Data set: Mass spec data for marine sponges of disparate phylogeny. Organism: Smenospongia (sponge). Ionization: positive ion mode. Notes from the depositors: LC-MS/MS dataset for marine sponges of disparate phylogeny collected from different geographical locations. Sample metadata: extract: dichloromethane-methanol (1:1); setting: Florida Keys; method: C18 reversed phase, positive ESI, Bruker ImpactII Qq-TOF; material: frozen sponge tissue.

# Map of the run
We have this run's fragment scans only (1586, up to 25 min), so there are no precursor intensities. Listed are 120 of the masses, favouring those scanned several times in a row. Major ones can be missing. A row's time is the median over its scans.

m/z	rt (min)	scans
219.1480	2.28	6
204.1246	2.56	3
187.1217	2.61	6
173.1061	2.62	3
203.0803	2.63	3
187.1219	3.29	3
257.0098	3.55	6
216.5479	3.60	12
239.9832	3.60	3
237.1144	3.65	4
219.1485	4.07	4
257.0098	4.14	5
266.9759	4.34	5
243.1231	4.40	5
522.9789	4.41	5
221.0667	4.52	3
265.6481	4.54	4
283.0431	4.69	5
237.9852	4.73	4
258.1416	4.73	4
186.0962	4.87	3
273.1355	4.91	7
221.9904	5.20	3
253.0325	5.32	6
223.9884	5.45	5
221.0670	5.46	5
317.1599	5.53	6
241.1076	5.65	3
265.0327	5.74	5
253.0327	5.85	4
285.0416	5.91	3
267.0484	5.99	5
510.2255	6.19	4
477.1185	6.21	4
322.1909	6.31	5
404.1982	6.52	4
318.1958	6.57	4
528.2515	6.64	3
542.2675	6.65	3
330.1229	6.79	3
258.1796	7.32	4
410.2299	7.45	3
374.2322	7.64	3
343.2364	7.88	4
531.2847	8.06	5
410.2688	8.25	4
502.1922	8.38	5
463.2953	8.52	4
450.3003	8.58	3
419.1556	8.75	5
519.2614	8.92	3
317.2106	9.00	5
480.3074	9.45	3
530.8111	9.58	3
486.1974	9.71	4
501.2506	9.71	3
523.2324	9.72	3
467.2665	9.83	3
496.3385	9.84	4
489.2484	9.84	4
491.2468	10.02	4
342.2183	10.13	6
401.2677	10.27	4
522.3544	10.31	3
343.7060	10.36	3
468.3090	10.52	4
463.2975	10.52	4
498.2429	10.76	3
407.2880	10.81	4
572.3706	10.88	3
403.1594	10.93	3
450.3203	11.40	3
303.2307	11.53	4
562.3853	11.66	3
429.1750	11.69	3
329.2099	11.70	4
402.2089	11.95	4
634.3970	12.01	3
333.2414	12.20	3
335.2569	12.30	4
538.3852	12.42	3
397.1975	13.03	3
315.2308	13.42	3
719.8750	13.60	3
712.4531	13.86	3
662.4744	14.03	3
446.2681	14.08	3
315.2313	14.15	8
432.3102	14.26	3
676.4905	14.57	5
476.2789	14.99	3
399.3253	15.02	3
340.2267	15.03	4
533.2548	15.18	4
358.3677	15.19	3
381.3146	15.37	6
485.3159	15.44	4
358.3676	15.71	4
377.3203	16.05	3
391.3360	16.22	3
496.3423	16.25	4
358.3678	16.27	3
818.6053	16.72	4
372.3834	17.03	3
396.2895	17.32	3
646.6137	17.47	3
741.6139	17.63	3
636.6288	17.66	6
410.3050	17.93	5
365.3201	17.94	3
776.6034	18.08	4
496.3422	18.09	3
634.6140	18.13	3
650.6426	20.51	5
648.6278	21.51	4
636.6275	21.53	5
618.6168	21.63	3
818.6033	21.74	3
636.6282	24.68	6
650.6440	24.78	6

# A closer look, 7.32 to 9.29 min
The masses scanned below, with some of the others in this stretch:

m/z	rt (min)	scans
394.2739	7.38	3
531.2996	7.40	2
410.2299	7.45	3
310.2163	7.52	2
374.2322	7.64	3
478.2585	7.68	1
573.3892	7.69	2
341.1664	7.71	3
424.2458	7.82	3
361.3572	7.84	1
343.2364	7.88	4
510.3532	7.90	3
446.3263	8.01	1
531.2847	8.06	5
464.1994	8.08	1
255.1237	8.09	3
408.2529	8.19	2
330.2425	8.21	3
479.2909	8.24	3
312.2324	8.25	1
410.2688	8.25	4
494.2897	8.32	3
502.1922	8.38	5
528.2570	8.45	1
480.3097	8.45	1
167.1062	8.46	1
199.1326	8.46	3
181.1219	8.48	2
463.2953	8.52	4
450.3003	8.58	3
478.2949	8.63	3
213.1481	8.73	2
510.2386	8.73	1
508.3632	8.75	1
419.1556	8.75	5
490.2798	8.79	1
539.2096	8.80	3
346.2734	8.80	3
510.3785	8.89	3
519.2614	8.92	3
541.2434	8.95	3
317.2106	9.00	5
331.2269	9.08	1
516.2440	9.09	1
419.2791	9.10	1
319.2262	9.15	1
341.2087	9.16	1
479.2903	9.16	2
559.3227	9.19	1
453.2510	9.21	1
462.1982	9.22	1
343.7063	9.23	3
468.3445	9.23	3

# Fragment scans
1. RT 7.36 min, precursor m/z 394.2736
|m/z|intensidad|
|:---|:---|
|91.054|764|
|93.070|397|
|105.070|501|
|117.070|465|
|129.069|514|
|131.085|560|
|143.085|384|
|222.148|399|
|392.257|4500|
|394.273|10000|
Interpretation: The ion is C26H36NO2+.

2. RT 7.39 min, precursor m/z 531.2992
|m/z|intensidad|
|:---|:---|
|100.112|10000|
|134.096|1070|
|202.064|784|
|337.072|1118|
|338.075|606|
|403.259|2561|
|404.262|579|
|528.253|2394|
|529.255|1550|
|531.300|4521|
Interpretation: Small ions: 134.096 C9H12N+, 100.112 C6H14N+. No formula scored well. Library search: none.

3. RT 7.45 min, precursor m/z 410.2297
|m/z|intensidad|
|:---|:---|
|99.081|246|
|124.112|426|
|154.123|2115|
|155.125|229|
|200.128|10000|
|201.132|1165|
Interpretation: Tentative composition C23H33NNaO4+. This ion alone may not settle the call.
Fragment ions: m/z 124.112 C8H14N+; m/z 154.123 C9H16NO+; m/z 200.128 C10H18NO3+

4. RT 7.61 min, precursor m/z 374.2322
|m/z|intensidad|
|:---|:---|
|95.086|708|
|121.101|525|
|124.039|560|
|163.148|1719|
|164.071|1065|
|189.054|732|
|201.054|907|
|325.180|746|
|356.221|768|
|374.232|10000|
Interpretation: C22H32NO4+; most likely C22H31NO4 as [M+H]+. No structure assigned.
Fragment ions: m/z 95.086 C7H11+; m/z 121.101 C9H13+; m/z 124.039 C6H6NO2+; m/z 163.148 C12H19+; m/z 164.071 C9H10NO2+; m/z 189.054 C11H9O3+; m/z 201.054 C12H9O3+; m/z 325.180 C21H25O3+; m/z 356.221 C22H30NO3+; m/z 374.232 C22H32NO4+ precursor

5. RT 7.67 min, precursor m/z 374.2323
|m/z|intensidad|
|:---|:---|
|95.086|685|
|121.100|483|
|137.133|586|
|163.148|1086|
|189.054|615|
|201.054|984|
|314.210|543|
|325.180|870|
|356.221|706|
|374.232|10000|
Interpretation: C22H32NO4+; most likely C22H31NO4 as [M+H]+. No structure assigned.
Fragment ions: m/z 95.086 C7H11+; m/z 121.100 C9H13+; m/z 137.133 C10H17+; m/z 163.148 C12H19+; m/z 189.054 C11H9O3+; m/z 201.054 C12H9O3+; m/z 314.210 C20H28NO2+; m/z 325.180 C21H25O3+; m/z 356.221 C22H30NO3+; m/z 374.232 C22H32NO4+ precursor

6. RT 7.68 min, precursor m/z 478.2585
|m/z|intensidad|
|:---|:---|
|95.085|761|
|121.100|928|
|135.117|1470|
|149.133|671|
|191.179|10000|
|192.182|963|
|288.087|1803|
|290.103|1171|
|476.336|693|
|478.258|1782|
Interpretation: Tentative composition C29H36NO5+. A better scan would help confirm this.
Fragment ions: m/z 95.085 C7H11+; m/z 121.100 C9H13+; m/z 135.117 C10H15+; m/z 149.133 C11H17+; m/z 288.087 C15H14NO5+; m/z 290.103 C15H16NO5+; m/z 478.258 C29H36NO5+ precursor

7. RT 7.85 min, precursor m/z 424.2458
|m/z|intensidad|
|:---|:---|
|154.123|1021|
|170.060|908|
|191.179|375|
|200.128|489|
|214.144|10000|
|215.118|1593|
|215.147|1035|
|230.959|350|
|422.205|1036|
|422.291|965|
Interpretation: Small ions: 154.123 C9H16NO+. Ranked ion formulas (unconfirmed): C19H39NO7P+ 0.47. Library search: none.

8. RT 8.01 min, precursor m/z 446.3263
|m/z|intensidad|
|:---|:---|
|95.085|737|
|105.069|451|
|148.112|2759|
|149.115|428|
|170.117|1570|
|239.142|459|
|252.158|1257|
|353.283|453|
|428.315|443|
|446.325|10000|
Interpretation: The ion is C27H44NO4+.
Fragment ions: m/z 95.085 C7H11+; m/z 105.069 C8H9+; m/z 148.112 C10H14N+; m/z 170.117 C9H16NO2+; m/z 239.142 C17H19O+; m/z 252.158 C14H22NO3+; m/z 353.283 C25H37O+; m/z 428.315 C27H42NO3+; m/z 446.325 C27H44NO4+ precursor

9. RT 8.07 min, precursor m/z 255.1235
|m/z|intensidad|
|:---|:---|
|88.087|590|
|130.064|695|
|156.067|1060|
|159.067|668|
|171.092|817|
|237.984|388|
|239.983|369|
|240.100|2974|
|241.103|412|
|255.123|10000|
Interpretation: C14H15N4O+; most likely C14H14N4O as [M+H]+. No structure assigned.
Fragment ions: m/z 130.064 C9H8N+; m/z 156.067 C10H8N2+•; m/z 159.067 C10H9NO+•; m/z 171.092 C11H11N2+; m/z 240.100 C13H12N4O+•; m/z 255.123 C14H15N4O+ precursor
Structure candidates for C14H14N4O [M+H]+, most likely first: [H]N=C1N(C)C(=O)C(=Cc2c[nH]c3ccccc23)N1C: 20%; CN=C1N=C(O)C(=Cc2c[nH]c3ccccc23)N1C: 20%; CNc1nc(C=C2C=Nc3ccccc32)c(O)n1C: 11%; none of these: 49%

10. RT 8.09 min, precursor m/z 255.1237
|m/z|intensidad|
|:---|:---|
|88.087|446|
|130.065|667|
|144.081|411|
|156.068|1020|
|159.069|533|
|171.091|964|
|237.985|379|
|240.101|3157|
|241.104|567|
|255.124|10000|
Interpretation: C14H15N4O+; most likely C14H14N4O as [M+H]+. No structure assigned.
Fragment ions: m/z 130.065 C9H8N+; m/z 144.081 C10H10N+; m/z 156.068 C10H8N2+•; m/z 171.091 C11H11N2+; m/z 240.101 C13H12N4O+•; m/z 255.124 C14H15N4O+ precursor
Structure candidates for C14H14N4O [M+H]+, most likely first: [H]N=C1N(C)C(=O)C(=Cc2c[nH]c3ccccc23)N1C: 20%; CN=C1N=C(O)C(=Cc2c[nH]c3ccccc23)N1C: 20%; CNc1nc(C=C2C=Nc3ccccc32)c(O)n1C: 11%; none of these: 49%

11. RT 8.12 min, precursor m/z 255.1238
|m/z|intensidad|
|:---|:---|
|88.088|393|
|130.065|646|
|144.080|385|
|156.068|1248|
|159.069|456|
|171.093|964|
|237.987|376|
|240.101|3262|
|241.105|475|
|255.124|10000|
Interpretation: C14H15N4O+; most likely C14H14N4O as [M+H]+. No structure assigned.
Fragment ions: m/z 130.065 C9H8N+; m/z 144.080 C10H10N+; m/z 156.068 C10H8N2+•; m/z 240.101 C13H12N4O+•; m/z 255.124 C14H15N4O+ precursor
Structure candidates for C14H14N4O [M+H]+, most likely first: [H]N=C1N(C)C(=O)C(=Cc2c[nH]c3ccccc23)N1C: 20%; CN=C1N=C(O)C(=Cc2c[nH]c3ccccc23)N1C: 20%; CNc1nc(C=C2C=Nc3ccccc32)c(O)n1C: 11%; none of these: 49%

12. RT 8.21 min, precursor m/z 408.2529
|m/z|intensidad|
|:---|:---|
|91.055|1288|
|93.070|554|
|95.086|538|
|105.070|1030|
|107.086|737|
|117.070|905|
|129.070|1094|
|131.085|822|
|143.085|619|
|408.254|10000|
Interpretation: Tentative composition C26H34NO3+.
Fragment ions: m/z 91.055 C7H7+; m/z 93.070 C7H9+; m/z 95.086 C7H11+; m/z 105.070 C8H9+; m/z 107.086 C8H11+; m/z 117.070 C9H9+; m/z 129.070 C10H9+; m/z 131.085 C10H11+; m/z 143.085 C11H11+; m/z 408.254 C26H34NO3+ precursor

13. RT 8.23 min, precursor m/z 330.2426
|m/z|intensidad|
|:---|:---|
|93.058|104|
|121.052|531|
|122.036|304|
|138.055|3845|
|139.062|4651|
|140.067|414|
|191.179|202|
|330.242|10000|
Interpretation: Small ions: 138.055 C7H8NO2+. Ranked ion formulas (unconfirmed): C21H32NO2+ 0.87. The first would be C21H31NO2 as [M+H]+. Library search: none.

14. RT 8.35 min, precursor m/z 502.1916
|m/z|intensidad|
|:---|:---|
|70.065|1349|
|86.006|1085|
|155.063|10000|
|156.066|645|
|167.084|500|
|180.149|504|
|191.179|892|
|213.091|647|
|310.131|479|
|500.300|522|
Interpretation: Level 3: related to the [M+H]+ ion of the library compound, CC(C)C(=NC(=O)C(C)CCC(=CCl)Cc1ccccc1)C(=O)N1CCCC1c1nccs1, with +O (+15.9949 Da). Ion C26H33ClN3O3S+, neutral C26H32ClN3O3S. The formula is firmer than the structure.
Fragment ions: m/z 70.065 C4H8N+; m/z 86.006 C3H4NS+; m/z 155.063 C7H11N2S+; m/z 213.091 C14H13O2+

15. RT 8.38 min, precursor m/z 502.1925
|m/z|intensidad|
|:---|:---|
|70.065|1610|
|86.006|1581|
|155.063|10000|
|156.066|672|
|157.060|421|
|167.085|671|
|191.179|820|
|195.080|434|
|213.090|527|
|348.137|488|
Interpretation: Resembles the [M+H]+ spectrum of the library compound (CC(C)C(=NC(=O)C(C)CCC(=CCl)Cc1ccccc1)C(=O)N1CCCC1c1nccs1, m/z 486.1977); the precursor differs by +O. So [M+H]+ of C26H32ClN3O3S. Treat the relationship as a lead only.
Fragment ions: m/z 70.065 C4H8N+; m/z 86.006 C3H4NS+; m/z 155.063 C7H11N2S+; m/z 157.060 C6H9N2O3+; m/z 195.080 C14H11O+; m/z 213.090 C14H13O2+

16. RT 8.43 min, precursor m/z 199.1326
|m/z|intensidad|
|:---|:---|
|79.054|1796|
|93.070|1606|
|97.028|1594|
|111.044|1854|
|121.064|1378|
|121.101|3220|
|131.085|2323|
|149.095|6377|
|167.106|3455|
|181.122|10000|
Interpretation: The ion is C11H19O3+.
Fragment ions: m/z 79.054 C6H7+; m/z 93.070 C7H9+; m/z 97.028 C5H5O2+; m/z 111.044 C6H7O2+; m/z 121.064 C8H9O+; m/z 121.101 C9H13+; m/z 131.085 C10H11+; m/z 149.095 C10H13O+; m/z 167.106 C10H15O2+; m/z 181.122 C11H17O2+

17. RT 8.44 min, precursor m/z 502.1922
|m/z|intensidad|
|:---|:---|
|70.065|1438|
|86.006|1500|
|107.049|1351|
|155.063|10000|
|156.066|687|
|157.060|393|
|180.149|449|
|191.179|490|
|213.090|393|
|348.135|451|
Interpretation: Level 3: related to the [M+H]+ ion of a known compound, CC(C)C(=NC(=O)C(C)CCC(=CCl)Cc1ccccc1)C(=O)N1CCCC1c1nccs1, with +O (+15.9949 Da). Likely C26H32ClN3O3S, observed as [M+H]+. Likely change: an extra oxygen (hydroxylated or oxidized form). Treat the relationship as a lead only.
Fragment ions: m/z 70.065 C4H8N+; m/z 86.006 C3H4NS+; m/z 107.049 C7H7O+; m/z 155.063 C7H11N2S+; m/z 157.060 C6H9N2O3+; m/z 213.090 C14H13O2+

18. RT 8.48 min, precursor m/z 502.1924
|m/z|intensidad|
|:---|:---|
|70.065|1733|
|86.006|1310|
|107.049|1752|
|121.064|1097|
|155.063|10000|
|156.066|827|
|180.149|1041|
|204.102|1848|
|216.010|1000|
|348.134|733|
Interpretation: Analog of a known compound (CC(C)C(=NC(=O)C(C)CCC(=CCl)Cc1ccccc1)C(=O)N1CCCC1c1nccs1); mass difference +15.9949, +O. Ion C26H33ClN3O3S+, neutral C26H32ClN3O3S. The scaffold is a hypothesis.
Fragment ions: m/z 70.065 C4H8N+; m/z 86.006 C3H4NS+; m/z 107.049 C7H7O+; m/z 155.063 C7H11N2S+

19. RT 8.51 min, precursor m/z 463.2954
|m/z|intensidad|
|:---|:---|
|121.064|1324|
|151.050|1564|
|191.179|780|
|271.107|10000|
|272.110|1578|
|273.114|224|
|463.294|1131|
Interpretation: Small ions: 121.064 C8H9O+. Ranked ion formulas (unconfirmed): C29H39N2O3+ 0.15. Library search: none.

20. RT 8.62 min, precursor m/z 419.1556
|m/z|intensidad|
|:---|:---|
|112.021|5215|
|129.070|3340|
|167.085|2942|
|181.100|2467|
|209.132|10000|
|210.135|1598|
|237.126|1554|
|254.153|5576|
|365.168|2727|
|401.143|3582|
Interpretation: C22H28ClN2O2S+; most likely C22H27ClN2O2S as [M+H]+. No structure assigned.
Fragment ions: m/z 112.021 C5H6NS+; m/z 129.070 C10H9+; m/z 237.126 C17H17O+; m/z 254.153 C17H20NO+; m/z 365.168 C22H25N2OS+; m/z 401.143 C22H26ClN2OS+

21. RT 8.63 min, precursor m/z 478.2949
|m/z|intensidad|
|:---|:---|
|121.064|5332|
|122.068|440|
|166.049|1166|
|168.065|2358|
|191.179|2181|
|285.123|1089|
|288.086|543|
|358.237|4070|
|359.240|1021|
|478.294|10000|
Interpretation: C30H40NO4+; most likely C30H39NO4 as [M+H]+. No structure assigned.
Fragment ions: m/z 121.064 C8H9O+; m/z 166.049 C8H8NO3+; m/z 168.065 C8H10NO3+; m/z 358.237 C22H32NO3+; m/z 478.294 C30H40NO4+ precursor

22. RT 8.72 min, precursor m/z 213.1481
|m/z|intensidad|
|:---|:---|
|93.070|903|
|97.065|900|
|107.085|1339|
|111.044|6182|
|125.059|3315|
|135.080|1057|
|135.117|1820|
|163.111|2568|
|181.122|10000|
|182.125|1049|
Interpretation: The ion is C12H21O3+.
Fragment ions: m/z 93.070 C7H9+; m/z 97.065 C6H9O+; m/z 107.085 C8H11+; m/z 111.044 C6H7O2+; m/z 125.059 C7H9O2+; m/z 135.080 C9H11O+; m/z 135.117 C10H15+; m/z 163.111 C11H15O+; m/z 181.122 C11H17O2+

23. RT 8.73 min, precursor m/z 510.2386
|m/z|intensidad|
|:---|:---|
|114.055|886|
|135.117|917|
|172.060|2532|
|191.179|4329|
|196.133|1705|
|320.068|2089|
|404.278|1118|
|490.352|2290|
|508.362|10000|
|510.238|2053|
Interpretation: Small ions: 135.117 C10H15+, 114.055 C5H8NO2+. No formula scored well. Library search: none.

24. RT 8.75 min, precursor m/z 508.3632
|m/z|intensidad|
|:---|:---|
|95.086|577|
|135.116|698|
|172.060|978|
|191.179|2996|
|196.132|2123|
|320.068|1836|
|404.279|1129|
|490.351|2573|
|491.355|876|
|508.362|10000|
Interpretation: Tentative composition C29H50NO6+.
Fragment ions: m/z 95.086 C7H11+; m/z 135.116 C10H15+; m/z 172.060 C7H10NO4+; m/z 196.132 C11H18NO2+; m/z 404.279 C24H38NO4+; m/z 490.351 C29H48NO5+; m/z 508.362 C29H50NO6+ precursor

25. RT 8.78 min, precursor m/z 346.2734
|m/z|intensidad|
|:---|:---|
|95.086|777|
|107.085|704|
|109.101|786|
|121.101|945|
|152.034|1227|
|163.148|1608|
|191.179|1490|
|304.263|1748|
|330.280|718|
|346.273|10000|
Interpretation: C22H36NO2+; most likely C22H35NO2 as [M+H]+. No structure assigned.
Fragment ions: m/z 95.086 C7H11+; m/z 107.085 C8H11+; m/z 109.101 C8H13+; m/z 121.101 C9H13+; m/z 163.148 C12H19+; m/z 304.263 C20H34NO+; m/z 346.273 C22H36NO2+ precursor

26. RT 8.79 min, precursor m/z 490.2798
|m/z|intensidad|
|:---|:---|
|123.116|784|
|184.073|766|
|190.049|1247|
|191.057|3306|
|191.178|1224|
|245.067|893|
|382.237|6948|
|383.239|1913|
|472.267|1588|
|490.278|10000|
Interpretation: Precursor loses H2O to 472.267. Small ions: 123.116 C9H15+. No formula scored well. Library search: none.

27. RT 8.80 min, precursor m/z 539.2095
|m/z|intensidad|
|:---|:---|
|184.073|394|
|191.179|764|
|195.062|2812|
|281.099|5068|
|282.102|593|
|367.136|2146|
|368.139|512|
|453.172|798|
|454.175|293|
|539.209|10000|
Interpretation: The ion is C24H36NaO12+.
Fragment ions: m/z 195.062 C8H12NaO4+; m/z 281.099 C12H18NaO6+; m/z 539.209 C24H36NaO12+ precursor

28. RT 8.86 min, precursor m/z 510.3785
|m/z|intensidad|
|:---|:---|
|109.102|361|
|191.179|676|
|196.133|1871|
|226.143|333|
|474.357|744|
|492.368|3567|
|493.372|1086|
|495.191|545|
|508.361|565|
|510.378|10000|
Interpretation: The ion is C29H52NO6+.
Fragment ions: m/z 109.102 C8H13+; m/z 196.133 C11H18NO2+; m/z 226.143 C12H20NO3+; m/z 474.357 C29H48NO4+; m/z 492.368 C29H50NO5+; m/z 510.378 C29H52NO6+ precursor
Structure candidates for C29H51NO6 [M+H]+, most likely first: CCCCCCCCCCCCCCCCCC1(C)OC(=O)C(CN2C(=O)CCC2C(=O)OC)C1O: 11%; CCCCCCCC(O)CCCCCCC(C(=O)O)C(O)CCC1(O)CC(CC2=CCN=C2)CC1O: 7%; none of these: 82%

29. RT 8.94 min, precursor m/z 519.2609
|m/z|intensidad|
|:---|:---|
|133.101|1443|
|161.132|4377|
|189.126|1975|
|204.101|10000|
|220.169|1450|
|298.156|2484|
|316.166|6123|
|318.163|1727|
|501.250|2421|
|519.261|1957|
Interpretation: The ion is C28H40ClN2O5+.
Fragment ions: m/z 133.101 C10H13+; m/z 161.132 C12H17+; m/z 189.126 C13H17O+; m/z 204.101 C12H14NO2+; m/z 220.169 C14H22NO+; m/z 298.156 C16H25ClNO2+; m/z 316.166 C16H27ClNO3+; m/z 501.250 C28H38ClN2O4+; m/z 519.261 C28H40ClN2O5+ precursor

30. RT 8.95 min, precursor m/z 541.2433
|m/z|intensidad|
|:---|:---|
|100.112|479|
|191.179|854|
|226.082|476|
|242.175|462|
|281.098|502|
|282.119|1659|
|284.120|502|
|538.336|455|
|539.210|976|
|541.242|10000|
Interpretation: The ion is C28H39ClN2NaO5+. This ion alone may not settle the call.
Fragment ions: m/z 100.112 C6H14N+; m/z 226.082 C12H13NNaO2+; m/z 242.175 C13H24NO3+; m/z 284.120 C18H19ClN+; m/z 541.242 C28H39ClN2NaO5+ precursor

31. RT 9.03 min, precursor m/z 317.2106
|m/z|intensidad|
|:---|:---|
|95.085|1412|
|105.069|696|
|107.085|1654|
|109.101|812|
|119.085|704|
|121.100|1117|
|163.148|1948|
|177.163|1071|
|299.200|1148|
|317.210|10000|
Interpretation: C20H29O3+; most likely C20H28O3 as [M+H]+. No structure assigned.
Fragment ions: m/z 95.085 C7H11+; m/z 105.069 C8H9+; m/z 107.085 C8H11+; m/z 109.101 C8H13+; m/z 119.085 C9H11+; m/z 121.100 C9H13+; m/z 163.148 C12H19+; m/z 177.163 C13H21+; m/z 299.200 C20H27O2+; m/z 317.210 C20H29O3+ precursor

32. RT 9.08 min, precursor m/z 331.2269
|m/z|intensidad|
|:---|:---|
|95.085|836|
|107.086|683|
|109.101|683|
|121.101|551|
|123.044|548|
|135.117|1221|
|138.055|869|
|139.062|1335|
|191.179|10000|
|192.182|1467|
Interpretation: C21H31O3+; most likely C21H30O3 as [M+H]+. No structure assigned.
Fragment ions: m/z 95.085 C7H11+; m/z 107.086 C8H11+; m/z 109.101 C8H13+; m/z 121.101 C9H13+; m/z 123.044 C7H7O2+; m/z 135.117 C10H15+

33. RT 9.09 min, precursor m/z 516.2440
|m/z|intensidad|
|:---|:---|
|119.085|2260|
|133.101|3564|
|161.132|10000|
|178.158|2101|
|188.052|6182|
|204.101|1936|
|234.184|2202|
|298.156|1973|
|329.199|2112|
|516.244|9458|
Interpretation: Small ions: 161.132 C12H17+, 133.101 C10H13+, 119.085 C9H11+. No formula scored well. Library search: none.

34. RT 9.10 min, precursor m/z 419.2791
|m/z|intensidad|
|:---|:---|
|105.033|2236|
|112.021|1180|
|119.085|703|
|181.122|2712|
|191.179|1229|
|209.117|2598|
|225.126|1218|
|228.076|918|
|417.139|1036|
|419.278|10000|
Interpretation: smenopyrone, CCc1oc(C(C)C(O)C(C)C2=C(C)C(=O)C(C)C(C(C)CC)O2)c(C)c(=O)c1C; C25H38O5, [M+H]+. No standard was run. Likely class: Prenol lipids.
Fragment ions: m/z 105.033 C7H5O+; m/z 119.085 C9H11+; m/z 181.122 C11H17O2+; m/z 209.117 C12H17O3+ from *C(O)C(C)c1oc(CC)c(C)c(=O)c1C; m/z 225.126 C16H17O+; m/z 419.278 C25H39O5+ precursor
Structure candidates for C25H38O5 [M+H]+, most likely first: smenopyrone, CCc1oc(C(C)C(O)C(C)C2=C(C)C(=O)C(C)C(C(C)CC)O2)c(C)c(=O)c1C: 95%; none of these: 5%

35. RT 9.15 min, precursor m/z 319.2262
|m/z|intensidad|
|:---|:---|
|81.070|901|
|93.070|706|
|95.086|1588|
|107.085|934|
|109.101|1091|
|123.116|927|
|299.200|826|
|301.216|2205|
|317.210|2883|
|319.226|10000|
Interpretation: The ion is C20H31O3+.
Fragment ions: m/z 81.070 C6H9+; m/z 93.070 C7H9+; m/z 95.086 C7H11+; m/z 107.085 C8H11+; m/z 109.101 C8H13+; m/z 123.116 C9H15+; m/z 301.216 C20H29O2+; m/z 319.226 C20H31O3+ precursor

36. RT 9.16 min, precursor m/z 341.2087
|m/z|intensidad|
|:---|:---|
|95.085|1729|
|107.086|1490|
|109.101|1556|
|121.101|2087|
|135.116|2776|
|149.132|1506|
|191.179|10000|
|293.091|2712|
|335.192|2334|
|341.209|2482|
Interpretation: C20H30NaO3+; most likely C20H30O3 as [M+Na]+. No structure assigned. This ion alone may not settle the call.
Fragment ions: m/z 95.085 C7H11+; m/z 107.086 C8H11+; m/z 109.101 C8H13+; m/z 121.101 C9H13+; m/z 135.116 C10H15+; m/z 149.132 C11H17+; m/z 341.209 C20H30NaO3+ precursor

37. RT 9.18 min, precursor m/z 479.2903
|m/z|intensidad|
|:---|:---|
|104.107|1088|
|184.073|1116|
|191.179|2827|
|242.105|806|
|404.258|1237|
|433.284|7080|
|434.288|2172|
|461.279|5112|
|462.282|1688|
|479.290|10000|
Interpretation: Precursor loses H2O to 461.279, CH2O2 to 433.284, C2H5NO2 to 404.258. Small ions: 104.107 C5H14NO+. Commonly read as 104.107 (choline), though other structures fit. No formula scored well. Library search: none.

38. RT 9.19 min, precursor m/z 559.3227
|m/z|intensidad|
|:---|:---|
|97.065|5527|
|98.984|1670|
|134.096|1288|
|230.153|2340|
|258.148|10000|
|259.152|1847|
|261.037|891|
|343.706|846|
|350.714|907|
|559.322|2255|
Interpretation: Small ions: 134.096 C9H12N+, 97.065 C6H9O+. No formula scored well. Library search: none.

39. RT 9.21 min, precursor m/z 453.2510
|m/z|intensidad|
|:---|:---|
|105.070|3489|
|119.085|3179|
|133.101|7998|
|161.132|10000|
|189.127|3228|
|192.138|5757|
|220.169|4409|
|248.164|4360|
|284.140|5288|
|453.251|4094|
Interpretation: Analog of Smenamide D (COC1=CC(=O)N(C(=O)C(C)=CC(C)CCC(=CCl)CCCN(C)C(C)=O)C1CC(C)C); mass difference -14.0157, -CH2. So [M+H]+ of C24H37ClN2O4. Reads as one CH2 fewer (demethylated form or lower homolog). Treat the relationship as a lead only.
Fragment ions: m/z 105.070 C8H9+; m/z 119.085 C9H11+; m/z 133.101 C10H13+; m/z 161.132 C12H17+; m/z 189.127 C13H17O+; m/z 192.138 C12H18NO+; m/z 220.169 C14H22NO+; m/z 248.164 C15H22NO2+; m/z 284.140 C15H23ClNO2+; m/z 453.251 C24H38ClN2O4+ precursor

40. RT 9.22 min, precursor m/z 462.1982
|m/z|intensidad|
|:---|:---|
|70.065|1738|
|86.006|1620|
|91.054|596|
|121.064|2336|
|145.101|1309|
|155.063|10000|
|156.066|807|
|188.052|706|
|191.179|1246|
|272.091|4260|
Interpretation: Likely C#CCCCC(=CCl)CCC(C)C(=O)N=C(C(=O)N1CCCC1c1nccs1)C(C)C (C24H32ClN3O2S, [M+H]+). Likely class: Carboxylic acids and derivatives.
Fragment ions: m/z 70.065 C4H8N+ pyrrolinium (proline/pyrrolidine immonium); m/z 86.006 C3H4NS+; m/z 91.054 C7H7+; m/z 121.064 C8H9O+; m/z 145.101 C11H13+; m/z 155.063 C7H11N2S+ from *N1CCCC1c1nccs1; m/z 188.052 C11H10NS+
Structure candidates for C24H32ClN3O2S [M+H]+, most likely first: C#CCCCC(=CCl)CCC(C)C(=O)N=C(C(=O)N1CCCC1c1nccs1)C(C)C: 77%; none of these: 23%

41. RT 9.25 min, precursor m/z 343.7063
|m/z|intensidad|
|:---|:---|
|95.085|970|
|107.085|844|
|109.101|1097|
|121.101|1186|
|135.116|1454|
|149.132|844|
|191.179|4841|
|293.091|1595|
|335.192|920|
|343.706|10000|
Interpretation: Small ions: 135.116 C10H15+, 121.101 C9H13+, 109.101 C8H13+, 107.085 C8H11+, 95.085 C7H11+. No formula scored well. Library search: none.

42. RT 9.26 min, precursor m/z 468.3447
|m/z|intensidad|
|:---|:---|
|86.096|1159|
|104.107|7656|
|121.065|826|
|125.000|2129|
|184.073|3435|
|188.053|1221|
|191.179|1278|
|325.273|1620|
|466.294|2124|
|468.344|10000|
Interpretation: Likely the lipid LPC O-15:0 (C23H50NO6P, [M+H]+).
Fragment ions: m/z 86.096 C5H12N+; m/z 104.107 C5H14NO+; m/z 121.065 C8H9O+; m/z 125.000 C2H6O4P+; m/z 184.073 C5H15NO4P+; m/z 325.273 C20H37O3+; m/z 468.344 C23H51NO6P+ precursor

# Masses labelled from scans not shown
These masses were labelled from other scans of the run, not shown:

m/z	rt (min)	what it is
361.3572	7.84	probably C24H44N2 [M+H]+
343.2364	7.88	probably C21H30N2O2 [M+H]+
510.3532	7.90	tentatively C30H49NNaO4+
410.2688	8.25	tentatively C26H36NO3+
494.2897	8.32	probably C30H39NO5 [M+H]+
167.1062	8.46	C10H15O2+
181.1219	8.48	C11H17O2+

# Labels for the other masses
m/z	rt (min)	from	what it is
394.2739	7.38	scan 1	probably C26H36NO2+
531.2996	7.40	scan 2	not assigned
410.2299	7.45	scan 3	tentatively C23H33NNaO4+
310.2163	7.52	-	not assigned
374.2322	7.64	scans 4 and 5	probably C22H31NO4 [M+H]+
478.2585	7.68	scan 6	tentatively C29H36NO5+
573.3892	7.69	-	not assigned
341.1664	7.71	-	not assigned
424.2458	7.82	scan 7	not assigned
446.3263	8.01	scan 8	C27H44NO4+
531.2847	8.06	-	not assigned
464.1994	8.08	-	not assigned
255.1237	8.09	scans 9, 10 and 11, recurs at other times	probably C14H14N4O [M+H]+ (perhaps background, or a peak's tail)
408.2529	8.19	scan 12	tentatively C26H34NO3+
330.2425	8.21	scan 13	not assigned
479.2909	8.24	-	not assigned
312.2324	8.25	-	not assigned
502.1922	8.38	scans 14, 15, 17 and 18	probably C26H32ClN3O3S [M+H]+
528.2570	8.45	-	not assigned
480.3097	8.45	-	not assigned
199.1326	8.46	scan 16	C11H19O3+
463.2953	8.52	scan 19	not assigned
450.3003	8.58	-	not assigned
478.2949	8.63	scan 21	probably C30H39NO4 [M+H]+
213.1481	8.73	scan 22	C12H21O3+
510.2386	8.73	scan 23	not assigned
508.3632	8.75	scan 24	tentatively C29H50NO6+
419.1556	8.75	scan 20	probably C22H27ClN2O2S [M+H]+
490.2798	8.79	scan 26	not assigned
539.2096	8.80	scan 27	C24H36NaO12+
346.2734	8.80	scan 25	probably C22H35NO2 [M+H]+
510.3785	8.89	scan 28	C29H52NO6+
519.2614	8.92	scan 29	C28H40ClN2O5+
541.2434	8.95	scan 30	probably C28H39ClN2NaO5+
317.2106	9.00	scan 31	probably C20H28O3 [M+H]+
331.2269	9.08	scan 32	probably C21H30O3 [M+H]+
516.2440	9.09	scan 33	not assigned
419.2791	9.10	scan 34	smenopyrone, C25H38O5 [M+H]+
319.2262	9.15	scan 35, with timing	probably [M+H]+ of the molecule that gives 341.2087 (C20H30O3)
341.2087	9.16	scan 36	probably C20H30O3 [M+Na]+
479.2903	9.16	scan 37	not assigned
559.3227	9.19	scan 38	not assigned
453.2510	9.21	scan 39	probably C24H37ClN2O4 [M+H]+
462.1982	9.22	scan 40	likely C#CCCCC(=CCl)CCC(C)C(=O)N=C(C(=O)N1CCCC1c1nccs1)C(C)C, C24H32ClN3O2S [M+H]+
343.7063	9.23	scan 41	not assigned
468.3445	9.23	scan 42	likely LPC O-15:0, C23H50NO6P [M+H]+

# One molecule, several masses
- At 9.16 min, 2 masses probably come from one molecule, C20H30O3: 341.2087 [M+Na]+ and 319.2262 [M+H]+.